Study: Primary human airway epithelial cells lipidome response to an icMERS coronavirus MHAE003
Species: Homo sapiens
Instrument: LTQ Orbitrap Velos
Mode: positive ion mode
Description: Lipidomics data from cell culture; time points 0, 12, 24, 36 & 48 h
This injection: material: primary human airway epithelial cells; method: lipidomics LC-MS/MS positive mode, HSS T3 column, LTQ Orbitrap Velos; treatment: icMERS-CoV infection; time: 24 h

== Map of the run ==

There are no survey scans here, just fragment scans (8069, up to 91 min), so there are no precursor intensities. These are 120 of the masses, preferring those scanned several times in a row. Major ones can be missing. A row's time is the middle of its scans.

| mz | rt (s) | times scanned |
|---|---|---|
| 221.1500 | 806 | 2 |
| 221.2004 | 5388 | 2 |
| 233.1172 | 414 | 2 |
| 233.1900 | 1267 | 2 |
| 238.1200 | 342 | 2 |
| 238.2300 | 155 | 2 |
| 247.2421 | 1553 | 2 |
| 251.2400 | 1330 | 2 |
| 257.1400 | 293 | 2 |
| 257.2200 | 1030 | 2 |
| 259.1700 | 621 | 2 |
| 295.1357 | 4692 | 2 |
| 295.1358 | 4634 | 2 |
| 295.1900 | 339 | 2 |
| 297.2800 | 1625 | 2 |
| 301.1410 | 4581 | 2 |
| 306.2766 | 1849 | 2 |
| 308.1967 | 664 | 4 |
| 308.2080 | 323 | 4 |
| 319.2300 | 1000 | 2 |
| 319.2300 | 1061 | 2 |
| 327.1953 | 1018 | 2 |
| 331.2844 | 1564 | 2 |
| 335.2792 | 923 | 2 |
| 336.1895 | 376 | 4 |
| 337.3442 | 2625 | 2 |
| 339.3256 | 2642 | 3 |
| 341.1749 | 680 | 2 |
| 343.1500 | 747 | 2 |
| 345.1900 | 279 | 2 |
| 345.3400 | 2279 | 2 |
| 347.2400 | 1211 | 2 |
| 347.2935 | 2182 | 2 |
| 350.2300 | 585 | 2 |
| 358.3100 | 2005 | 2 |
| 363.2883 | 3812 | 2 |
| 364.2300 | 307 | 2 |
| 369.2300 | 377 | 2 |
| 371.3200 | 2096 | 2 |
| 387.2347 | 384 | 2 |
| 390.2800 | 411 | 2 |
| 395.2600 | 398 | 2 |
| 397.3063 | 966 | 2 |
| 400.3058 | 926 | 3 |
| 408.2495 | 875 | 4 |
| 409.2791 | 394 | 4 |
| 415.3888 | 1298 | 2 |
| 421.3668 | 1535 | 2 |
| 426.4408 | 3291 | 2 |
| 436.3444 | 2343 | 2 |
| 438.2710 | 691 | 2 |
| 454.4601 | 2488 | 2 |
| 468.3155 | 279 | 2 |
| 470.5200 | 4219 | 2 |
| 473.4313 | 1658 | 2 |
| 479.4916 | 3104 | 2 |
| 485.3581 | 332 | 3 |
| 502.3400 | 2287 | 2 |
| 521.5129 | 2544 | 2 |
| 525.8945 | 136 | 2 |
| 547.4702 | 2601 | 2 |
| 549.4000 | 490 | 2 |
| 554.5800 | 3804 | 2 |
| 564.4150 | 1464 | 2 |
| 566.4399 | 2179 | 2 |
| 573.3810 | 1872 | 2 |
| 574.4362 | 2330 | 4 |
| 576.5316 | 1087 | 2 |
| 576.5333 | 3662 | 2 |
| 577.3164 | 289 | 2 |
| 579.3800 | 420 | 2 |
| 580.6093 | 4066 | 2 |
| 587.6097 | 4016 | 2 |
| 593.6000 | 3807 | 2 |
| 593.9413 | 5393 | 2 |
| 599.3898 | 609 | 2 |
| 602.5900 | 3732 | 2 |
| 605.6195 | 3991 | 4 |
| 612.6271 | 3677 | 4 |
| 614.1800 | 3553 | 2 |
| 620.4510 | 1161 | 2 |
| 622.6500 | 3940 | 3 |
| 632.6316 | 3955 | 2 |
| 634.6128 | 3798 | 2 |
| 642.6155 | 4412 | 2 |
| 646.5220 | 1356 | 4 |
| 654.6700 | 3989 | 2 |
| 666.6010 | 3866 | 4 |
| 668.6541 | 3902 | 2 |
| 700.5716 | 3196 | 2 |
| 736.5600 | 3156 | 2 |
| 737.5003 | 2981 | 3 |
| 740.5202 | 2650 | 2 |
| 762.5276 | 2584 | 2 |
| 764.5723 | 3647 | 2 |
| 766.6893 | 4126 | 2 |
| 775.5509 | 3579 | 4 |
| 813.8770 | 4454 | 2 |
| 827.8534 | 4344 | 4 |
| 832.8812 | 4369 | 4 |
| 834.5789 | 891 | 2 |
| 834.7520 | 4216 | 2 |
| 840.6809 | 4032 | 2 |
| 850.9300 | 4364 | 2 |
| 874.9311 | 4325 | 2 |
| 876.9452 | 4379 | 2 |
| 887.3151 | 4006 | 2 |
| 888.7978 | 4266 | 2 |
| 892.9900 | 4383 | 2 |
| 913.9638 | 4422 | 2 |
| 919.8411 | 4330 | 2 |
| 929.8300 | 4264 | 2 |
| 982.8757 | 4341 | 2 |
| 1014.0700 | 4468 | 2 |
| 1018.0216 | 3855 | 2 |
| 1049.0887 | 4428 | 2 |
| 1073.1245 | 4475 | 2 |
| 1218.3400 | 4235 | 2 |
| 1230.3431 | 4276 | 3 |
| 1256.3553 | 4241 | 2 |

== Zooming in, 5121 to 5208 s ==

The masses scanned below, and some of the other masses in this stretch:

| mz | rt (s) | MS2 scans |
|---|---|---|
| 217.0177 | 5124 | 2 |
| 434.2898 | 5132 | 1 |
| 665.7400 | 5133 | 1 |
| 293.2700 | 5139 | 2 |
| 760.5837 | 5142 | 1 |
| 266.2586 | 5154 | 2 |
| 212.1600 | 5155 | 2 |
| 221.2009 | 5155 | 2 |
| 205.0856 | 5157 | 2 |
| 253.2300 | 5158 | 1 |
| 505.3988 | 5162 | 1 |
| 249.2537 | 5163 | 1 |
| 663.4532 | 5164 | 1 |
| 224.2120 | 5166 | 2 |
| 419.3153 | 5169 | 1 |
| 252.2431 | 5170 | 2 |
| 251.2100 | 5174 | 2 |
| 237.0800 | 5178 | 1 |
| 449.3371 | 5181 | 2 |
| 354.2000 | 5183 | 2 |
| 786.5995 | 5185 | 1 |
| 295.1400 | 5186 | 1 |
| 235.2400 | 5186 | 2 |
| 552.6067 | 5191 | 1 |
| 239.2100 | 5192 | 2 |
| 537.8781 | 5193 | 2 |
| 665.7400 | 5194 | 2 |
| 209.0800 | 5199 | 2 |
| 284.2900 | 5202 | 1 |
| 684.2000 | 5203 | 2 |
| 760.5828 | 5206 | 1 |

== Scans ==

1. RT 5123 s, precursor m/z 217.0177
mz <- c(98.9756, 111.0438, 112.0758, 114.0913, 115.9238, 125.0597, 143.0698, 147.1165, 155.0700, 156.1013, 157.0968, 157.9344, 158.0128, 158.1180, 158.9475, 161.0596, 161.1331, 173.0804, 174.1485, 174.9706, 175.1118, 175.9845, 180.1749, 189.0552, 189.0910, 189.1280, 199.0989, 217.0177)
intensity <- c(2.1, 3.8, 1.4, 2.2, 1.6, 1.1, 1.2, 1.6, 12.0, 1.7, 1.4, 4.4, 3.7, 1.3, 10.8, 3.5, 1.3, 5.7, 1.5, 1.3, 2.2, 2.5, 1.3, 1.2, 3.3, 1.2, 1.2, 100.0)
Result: Losses from the precursor: C3H6 to 174.9706. No confident formula. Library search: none.

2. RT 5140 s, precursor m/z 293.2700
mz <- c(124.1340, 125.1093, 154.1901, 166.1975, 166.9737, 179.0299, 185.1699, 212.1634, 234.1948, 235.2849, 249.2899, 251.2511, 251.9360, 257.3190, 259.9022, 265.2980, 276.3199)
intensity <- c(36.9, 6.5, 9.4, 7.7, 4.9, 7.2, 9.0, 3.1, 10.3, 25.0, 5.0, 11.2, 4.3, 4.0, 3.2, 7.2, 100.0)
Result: The ion is C17H33N4+. A better scan would help confirm this. Much of the strong signal is not assigned to this ion.

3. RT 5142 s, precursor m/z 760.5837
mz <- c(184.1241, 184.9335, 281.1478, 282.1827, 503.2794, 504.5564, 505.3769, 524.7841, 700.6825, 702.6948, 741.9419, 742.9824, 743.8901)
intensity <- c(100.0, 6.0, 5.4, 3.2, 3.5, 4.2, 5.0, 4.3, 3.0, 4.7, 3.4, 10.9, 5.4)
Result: Ion formula probably C42H83NO8P+. Estimated probability 0.84. Class: Glycerophospholipids.

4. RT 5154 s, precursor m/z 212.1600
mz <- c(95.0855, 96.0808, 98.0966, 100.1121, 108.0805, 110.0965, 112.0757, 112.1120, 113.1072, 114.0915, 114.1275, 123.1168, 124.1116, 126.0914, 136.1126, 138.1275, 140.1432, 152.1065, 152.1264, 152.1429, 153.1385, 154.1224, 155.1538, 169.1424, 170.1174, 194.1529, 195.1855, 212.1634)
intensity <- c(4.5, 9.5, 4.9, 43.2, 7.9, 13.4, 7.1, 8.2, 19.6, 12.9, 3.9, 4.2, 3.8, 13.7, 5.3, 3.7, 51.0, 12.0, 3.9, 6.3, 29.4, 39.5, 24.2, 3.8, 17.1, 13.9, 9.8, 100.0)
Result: Fragments with one fitting formula: 114.1275 C7H16N+. No confident formula. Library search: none.

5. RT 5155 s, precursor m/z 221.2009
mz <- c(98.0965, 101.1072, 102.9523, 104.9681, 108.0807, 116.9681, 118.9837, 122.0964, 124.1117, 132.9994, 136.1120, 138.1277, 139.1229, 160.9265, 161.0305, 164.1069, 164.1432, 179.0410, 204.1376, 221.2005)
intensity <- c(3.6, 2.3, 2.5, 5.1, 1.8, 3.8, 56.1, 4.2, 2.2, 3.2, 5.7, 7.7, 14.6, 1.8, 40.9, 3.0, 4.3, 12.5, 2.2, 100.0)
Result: Ion formula probably C14H25N2+. This ion alone may not settle the call.

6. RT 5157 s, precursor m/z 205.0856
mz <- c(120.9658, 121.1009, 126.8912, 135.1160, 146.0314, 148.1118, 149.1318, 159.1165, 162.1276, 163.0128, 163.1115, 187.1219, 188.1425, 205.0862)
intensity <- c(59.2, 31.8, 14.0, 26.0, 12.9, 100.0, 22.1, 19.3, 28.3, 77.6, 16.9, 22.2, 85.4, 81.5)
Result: No confident formula. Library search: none.

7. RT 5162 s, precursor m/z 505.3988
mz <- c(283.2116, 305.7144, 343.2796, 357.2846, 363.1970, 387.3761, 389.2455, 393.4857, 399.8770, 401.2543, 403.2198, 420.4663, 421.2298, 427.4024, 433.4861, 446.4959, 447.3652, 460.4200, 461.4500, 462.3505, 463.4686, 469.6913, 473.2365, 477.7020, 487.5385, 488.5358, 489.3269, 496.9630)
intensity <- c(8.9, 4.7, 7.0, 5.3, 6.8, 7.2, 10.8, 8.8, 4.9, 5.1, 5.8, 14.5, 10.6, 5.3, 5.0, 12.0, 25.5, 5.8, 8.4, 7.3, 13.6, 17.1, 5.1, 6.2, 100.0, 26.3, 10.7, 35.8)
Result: Ion formula probably C30H53N2O4+. A better scan would help confirm this.

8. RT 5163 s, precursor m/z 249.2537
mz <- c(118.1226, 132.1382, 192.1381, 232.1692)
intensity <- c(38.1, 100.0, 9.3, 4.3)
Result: Fragments with one fitting formula: 132.1382 C7H18NO+, 118.1226 C6H16NO+. No confident formula. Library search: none.

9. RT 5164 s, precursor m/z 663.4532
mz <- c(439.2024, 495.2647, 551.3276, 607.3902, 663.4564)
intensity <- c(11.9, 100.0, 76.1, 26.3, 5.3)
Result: [M+H]+ of C42H63O4P, probably Tris(2,4-di-tert-butylphenyl)phosphate, CC(C)(C)c1ccc(OP(=O)(Oc2ccc(C(C)(C)C)cc2C(C)(C)C)Oc2ccc(C(C)(C)C)cc2C(C)(C)C)c(C(C)(C)C)c1. Estimated probability 0.80. Class: Organic phosphoric acids and derivatives.
Peak assignments: 663.4564 C42H64O4P+ precursor | 607.3902 C38H56O4P+ (C4H8 lost) | 551.3276 C34H48O4P+ (C8H16 lost) | 495.2647 C30H40O4P+ (C12H24 lost) | 439.2024 C26H32O4P+
Ranked candidates for C42H63O4P [M+H]+: Tris(2,4-di-tert-butylphenyl)phosphate, CC(C)(C)c1ccc(OP(=O)(Oc2ccc(C(C)(C)C)cc2C(C)(C)C)Oc2ccc(C(C)(C)C)cc2C(C)(C)C)c(C(C)(C)C)c1, p=0.80 | tris(3,5-ditert-butylphenyl) phosphate, CC(C)(C)c1cc(OP(=O)(Oc2cc(C(C)(C)C)cc(C(C)(C)C)c2)Oc2cc(C(C)(C)C)cc(C(C)(C)C)c2)cc(C(C)(C)C)c1, p=0.04 | other, p=0.16

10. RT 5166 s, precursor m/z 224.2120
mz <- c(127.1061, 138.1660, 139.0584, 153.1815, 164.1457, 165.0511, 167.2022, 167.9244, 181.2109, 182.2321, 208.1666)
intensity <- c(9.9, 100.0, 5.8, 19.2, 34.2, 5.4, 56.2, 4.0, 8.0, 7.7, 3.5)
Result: The ion is C13H26N3+. A better scan would help confirm this. Much of the strong signal is not assigned to this ion.

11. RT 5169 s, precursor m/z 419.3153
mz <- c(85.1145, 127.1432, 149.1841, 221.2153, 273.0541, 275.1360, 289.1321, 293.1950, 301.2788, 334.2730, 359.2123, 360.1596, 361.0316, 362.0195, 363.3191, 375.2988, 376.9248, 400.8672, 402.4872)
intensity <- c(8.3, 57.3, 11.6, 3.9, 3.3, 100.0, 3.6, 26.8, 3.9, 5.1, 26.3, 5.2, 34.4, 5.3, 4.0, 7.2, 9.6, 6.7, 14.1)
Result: Ion formula probably C26H43O4+. A better scan would help confirm this. Much of the strong signal is not assigned to this ion.

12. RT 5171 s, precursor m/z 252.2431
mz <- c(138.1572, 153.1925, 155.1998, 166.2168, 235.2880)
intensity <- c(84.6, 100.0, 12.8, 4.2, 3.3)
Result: The ion is C15H30N3+. A better scan would help confirm this. Much of the strong signal is not assigned to this ion.

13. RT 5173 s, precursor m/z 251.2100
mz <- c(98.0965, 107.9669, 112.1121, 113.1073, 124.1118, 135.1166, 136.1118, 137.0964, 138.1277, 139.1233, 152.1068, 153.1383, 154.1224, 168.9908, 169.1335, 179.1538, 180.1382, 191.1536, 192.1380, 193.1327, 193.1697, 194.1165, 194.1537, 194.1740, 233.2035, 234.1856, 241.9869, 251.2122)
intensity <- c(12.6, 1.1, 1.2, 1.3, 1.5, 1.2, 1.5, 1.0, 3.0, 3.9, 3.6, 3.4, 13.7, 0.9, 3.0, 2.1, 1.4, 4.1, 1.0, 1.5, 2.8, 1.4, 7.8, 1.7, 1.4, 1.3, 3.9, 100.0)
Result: Formula candidates: C15H27N2O+ 0.74. If right, neutral C15H26N2O, [M+H]+. Under C15H27N2O+: peaks explained: 234.1856 C15H24NO+, 194.1537 C12H20NO+, 193.1697 C12H21N2+, 193.1327 C11H17N2O+, 192.1380 C12H18NO+, 191.1536 C12H19N2+, 180.1382 C11H18NO+, 179.1538 C11H19N2+, 169.1335 C9H17N2O+, 154.1224 C9H16NO+, 153.1383 C9H17N2+, 152.1068 C9H14NO+, 139.1233 C8H15N2+, 138.1277 C9H16N+, 137.0964 C9H13O+, 136.1118 C9H14N+, 135.1166 C10H15+, 124.1118 C8H14N+, 113.1073 C6H13N2+, 112.1121 C7H14N+, 98.0965 C6H12N+. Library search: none.

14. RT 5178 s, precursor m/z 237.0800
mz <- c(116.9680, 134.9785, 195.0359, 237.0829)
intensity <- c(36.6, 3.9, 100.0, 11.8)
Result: Likely inorganic or metal-containing ion. Estimated probability 0.93.

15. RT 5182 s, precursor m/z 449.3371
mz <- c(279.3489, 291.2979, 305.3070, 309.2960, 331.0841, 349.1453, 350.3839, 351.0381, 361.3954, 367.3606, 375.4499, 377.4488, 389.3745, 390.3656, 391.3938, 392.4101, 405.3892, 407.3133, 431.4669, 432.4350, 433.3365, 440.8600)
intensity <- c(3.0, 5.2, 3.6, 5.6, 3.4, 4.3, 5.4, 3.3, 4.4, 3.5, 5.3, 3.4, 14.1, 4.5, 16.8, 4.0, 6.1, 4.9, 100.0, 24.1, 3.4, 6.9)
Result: Ion formula probably C26H45N2O4+. A better scan would help confirm this.

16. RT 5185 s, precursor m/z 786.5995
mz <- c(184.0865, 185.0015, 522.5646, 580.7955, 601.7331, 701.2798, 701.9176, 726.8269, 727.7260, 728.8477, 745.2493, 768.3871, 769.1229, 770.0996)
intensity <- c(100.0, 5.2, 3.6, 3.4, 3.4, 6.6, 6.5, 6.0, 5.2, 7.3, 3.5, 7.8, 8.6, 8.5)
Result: Ion formula probably C44H85NO8P+. Estimated probability 0.58. Class: Glycerophospholipids.

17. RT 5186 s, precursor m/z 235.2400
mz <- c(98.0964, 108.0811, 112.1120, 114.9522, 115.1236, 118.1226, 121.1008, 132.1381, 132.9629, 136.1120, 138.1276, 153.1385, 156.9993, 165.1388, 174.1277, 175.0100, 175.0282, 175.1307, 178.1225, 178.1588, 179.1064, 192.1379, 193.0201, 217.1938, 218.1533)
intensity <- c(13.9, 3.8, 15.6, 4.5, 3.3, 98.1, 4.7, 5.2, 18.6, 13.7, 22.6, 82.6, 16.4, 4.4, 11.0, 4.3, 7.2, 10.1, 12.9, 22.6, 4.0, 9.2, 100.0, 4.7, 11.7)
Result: The ion at 118.1226 would be the monomer if this is a proton-bound dimer. No confident formula. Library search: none.

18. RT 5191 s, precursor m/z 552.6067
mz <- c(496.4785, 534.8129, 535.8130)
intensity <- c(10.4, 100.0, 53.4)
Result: Ion formula probably C37H78NO+. A better scan would help confirm this.

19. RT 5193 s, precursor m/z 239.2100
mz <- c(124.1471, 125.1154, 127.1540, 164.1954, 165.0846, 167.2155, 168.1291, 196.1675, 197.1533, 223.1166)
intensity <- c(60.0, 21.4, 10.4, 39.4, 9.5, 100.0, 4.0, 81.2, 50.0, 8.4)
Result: The ion is C14H27N2O+. A better scan would help confirm this. Much of the strong signal is not assigned to this ion.

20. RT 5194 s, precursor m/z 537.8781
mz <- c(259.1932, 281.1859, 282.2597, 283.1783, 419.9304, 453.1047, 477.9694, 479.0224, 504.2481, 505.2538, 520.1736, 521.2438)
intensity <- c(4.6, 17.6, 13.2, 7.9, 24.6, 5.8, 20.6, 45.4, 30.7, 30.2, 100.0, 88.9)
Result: Likely inorganic or metal-containing ion. A better scan would help confirm this. Estimated probability 0.78.

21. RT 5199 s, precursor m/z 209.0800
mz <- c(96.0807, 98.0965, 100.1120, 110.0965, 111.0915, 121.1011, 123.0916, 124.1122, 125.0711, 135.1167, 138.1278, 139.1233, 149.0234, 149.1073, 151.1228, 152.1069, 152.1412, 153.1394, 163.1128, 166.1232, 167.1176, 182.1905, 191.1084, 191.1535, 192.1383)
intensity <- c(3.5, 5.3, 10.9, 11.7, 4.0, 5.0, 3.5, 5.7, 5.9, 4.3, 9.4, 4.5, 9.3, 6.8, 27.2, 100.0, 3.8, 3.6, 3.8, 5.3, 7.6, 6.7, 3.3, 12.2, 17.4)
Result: Ion formula probably C11H13O4+. A better scan would help confirm this.

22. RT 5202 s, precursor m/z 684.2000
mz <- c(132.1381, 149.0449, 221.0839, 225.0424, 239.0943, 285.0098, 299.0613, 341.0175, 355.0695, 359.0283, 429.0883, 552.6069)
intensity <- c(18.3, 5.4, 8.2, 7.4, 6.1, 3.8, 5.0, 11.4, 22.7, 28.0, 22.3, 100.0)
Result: Likely siloxane background ion. Estimated probability 0.95.

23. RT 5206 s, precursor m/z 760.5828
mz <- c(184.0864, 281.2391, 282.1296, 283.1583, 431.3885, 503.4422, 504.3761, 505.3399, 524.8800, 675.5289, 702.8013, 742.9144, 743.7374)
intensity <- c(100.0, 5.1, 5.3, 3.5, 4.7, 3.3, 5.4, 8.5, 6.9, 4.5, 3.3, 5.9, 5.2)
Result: Ion formula probably C42H83NO8P+. Estimated probability 0.82. Class: Glycerophospholipids.
Peak assignments: 675.5289 C38H76O7P+ (C4H7NO lost) | 431.3885 C29H51O2+

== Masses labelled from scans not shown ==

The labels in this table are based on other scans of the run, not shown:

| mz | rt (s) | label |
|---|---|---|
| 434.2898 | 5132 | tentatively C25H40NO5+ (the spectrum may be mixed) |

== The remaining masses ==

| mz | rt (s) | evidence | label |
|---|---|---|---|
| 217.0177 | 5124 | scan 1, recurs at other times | unknown (perhaps background, or a peak's tail) |
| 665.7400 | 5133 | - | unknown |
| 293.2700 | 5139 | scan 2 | probably C17H33N4+ (the spectrum may be mixed) |
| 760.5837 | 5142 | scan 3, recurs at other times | tentatively C42H83NO8P+ (perhaps background, or a peak's tail) |
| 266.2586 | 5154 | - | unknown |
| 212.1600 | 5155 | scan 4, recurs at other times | unknown (perhaps background, or a peak's tail) |
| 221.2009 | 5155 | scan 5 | tentatively C14H25N2+ |
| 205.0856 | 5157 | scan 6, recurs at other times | unknown (perhaps background, or a peak's tail) |
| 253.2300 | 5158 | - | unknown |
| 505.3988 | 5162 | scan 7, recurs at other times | tentatively C30H53N2O4+ (perhaps background, or a peak's tail) |
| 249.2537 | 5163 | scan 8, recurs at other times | unknown (perhaps background, or a peak's tail) |
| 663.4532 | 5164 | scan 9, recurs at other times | likely Tris(2,4-di-tert-butylphenyl)phosphate, C42H63O4P [M+H]+, usually a lab contaminant (perhaps background, or a peak's tail) |
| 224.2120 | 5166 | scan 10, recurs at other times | probably C13H26N3+ (the spectrum may be mixed) (perhaps background, or a peak's tail) |
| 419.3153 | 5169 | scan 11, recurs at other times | tentatively C26H43O4+ (the spectrum may be mixed) (perhaps background, or a peak's tail) |
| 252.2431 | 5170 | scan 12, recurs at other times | probably C15H30N3+ (the spectrum may be mixed) (perhaps background, or a peak's tail) |
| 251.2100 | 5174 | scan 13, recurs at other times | unknown (perhaps background, or a peak's tail) |
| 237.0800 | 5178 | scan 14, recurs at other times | probably an inorganic or metal-containing ion (perhaps background, or a peak's tail) |
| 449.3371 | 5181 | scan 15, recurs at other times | tentatively C26H45N2O4+ (perhaps background, or a peak's tail) |
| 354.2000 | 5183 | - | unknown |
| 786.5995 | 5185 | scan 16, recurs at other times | tentatively C44H85NO8P+ (perhaps background, or a peak's tail) |
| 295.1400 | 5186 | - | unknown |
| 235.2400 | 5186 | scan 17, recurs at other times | unknown (perhaps background, or a peak's tail) |
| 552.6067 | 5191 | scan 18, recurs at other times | tentatively C37H78NO+ (perhaps background, or a peak's tail) |
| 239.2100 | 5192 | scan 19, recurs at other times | probably C14H27N2O+ (the spectrum may be mixed) (perhaps background, or a peak's tail) |
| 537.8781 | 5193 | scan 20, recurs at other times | probably an inorganic or metal-containing ion (perhaps background, or a peak's tail) |
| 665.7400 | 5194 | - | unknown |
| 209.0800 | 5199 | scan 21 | tentatively C11H13O4+ |
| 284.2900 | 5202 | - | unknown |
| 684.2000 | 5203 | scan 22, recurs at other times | probably a siloxane background ion (perhaps background, or a peak's tail) |
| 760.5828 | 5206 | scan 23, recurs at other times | tentatively C42H83NO8P+ (perhaps background, or a peak's tail) |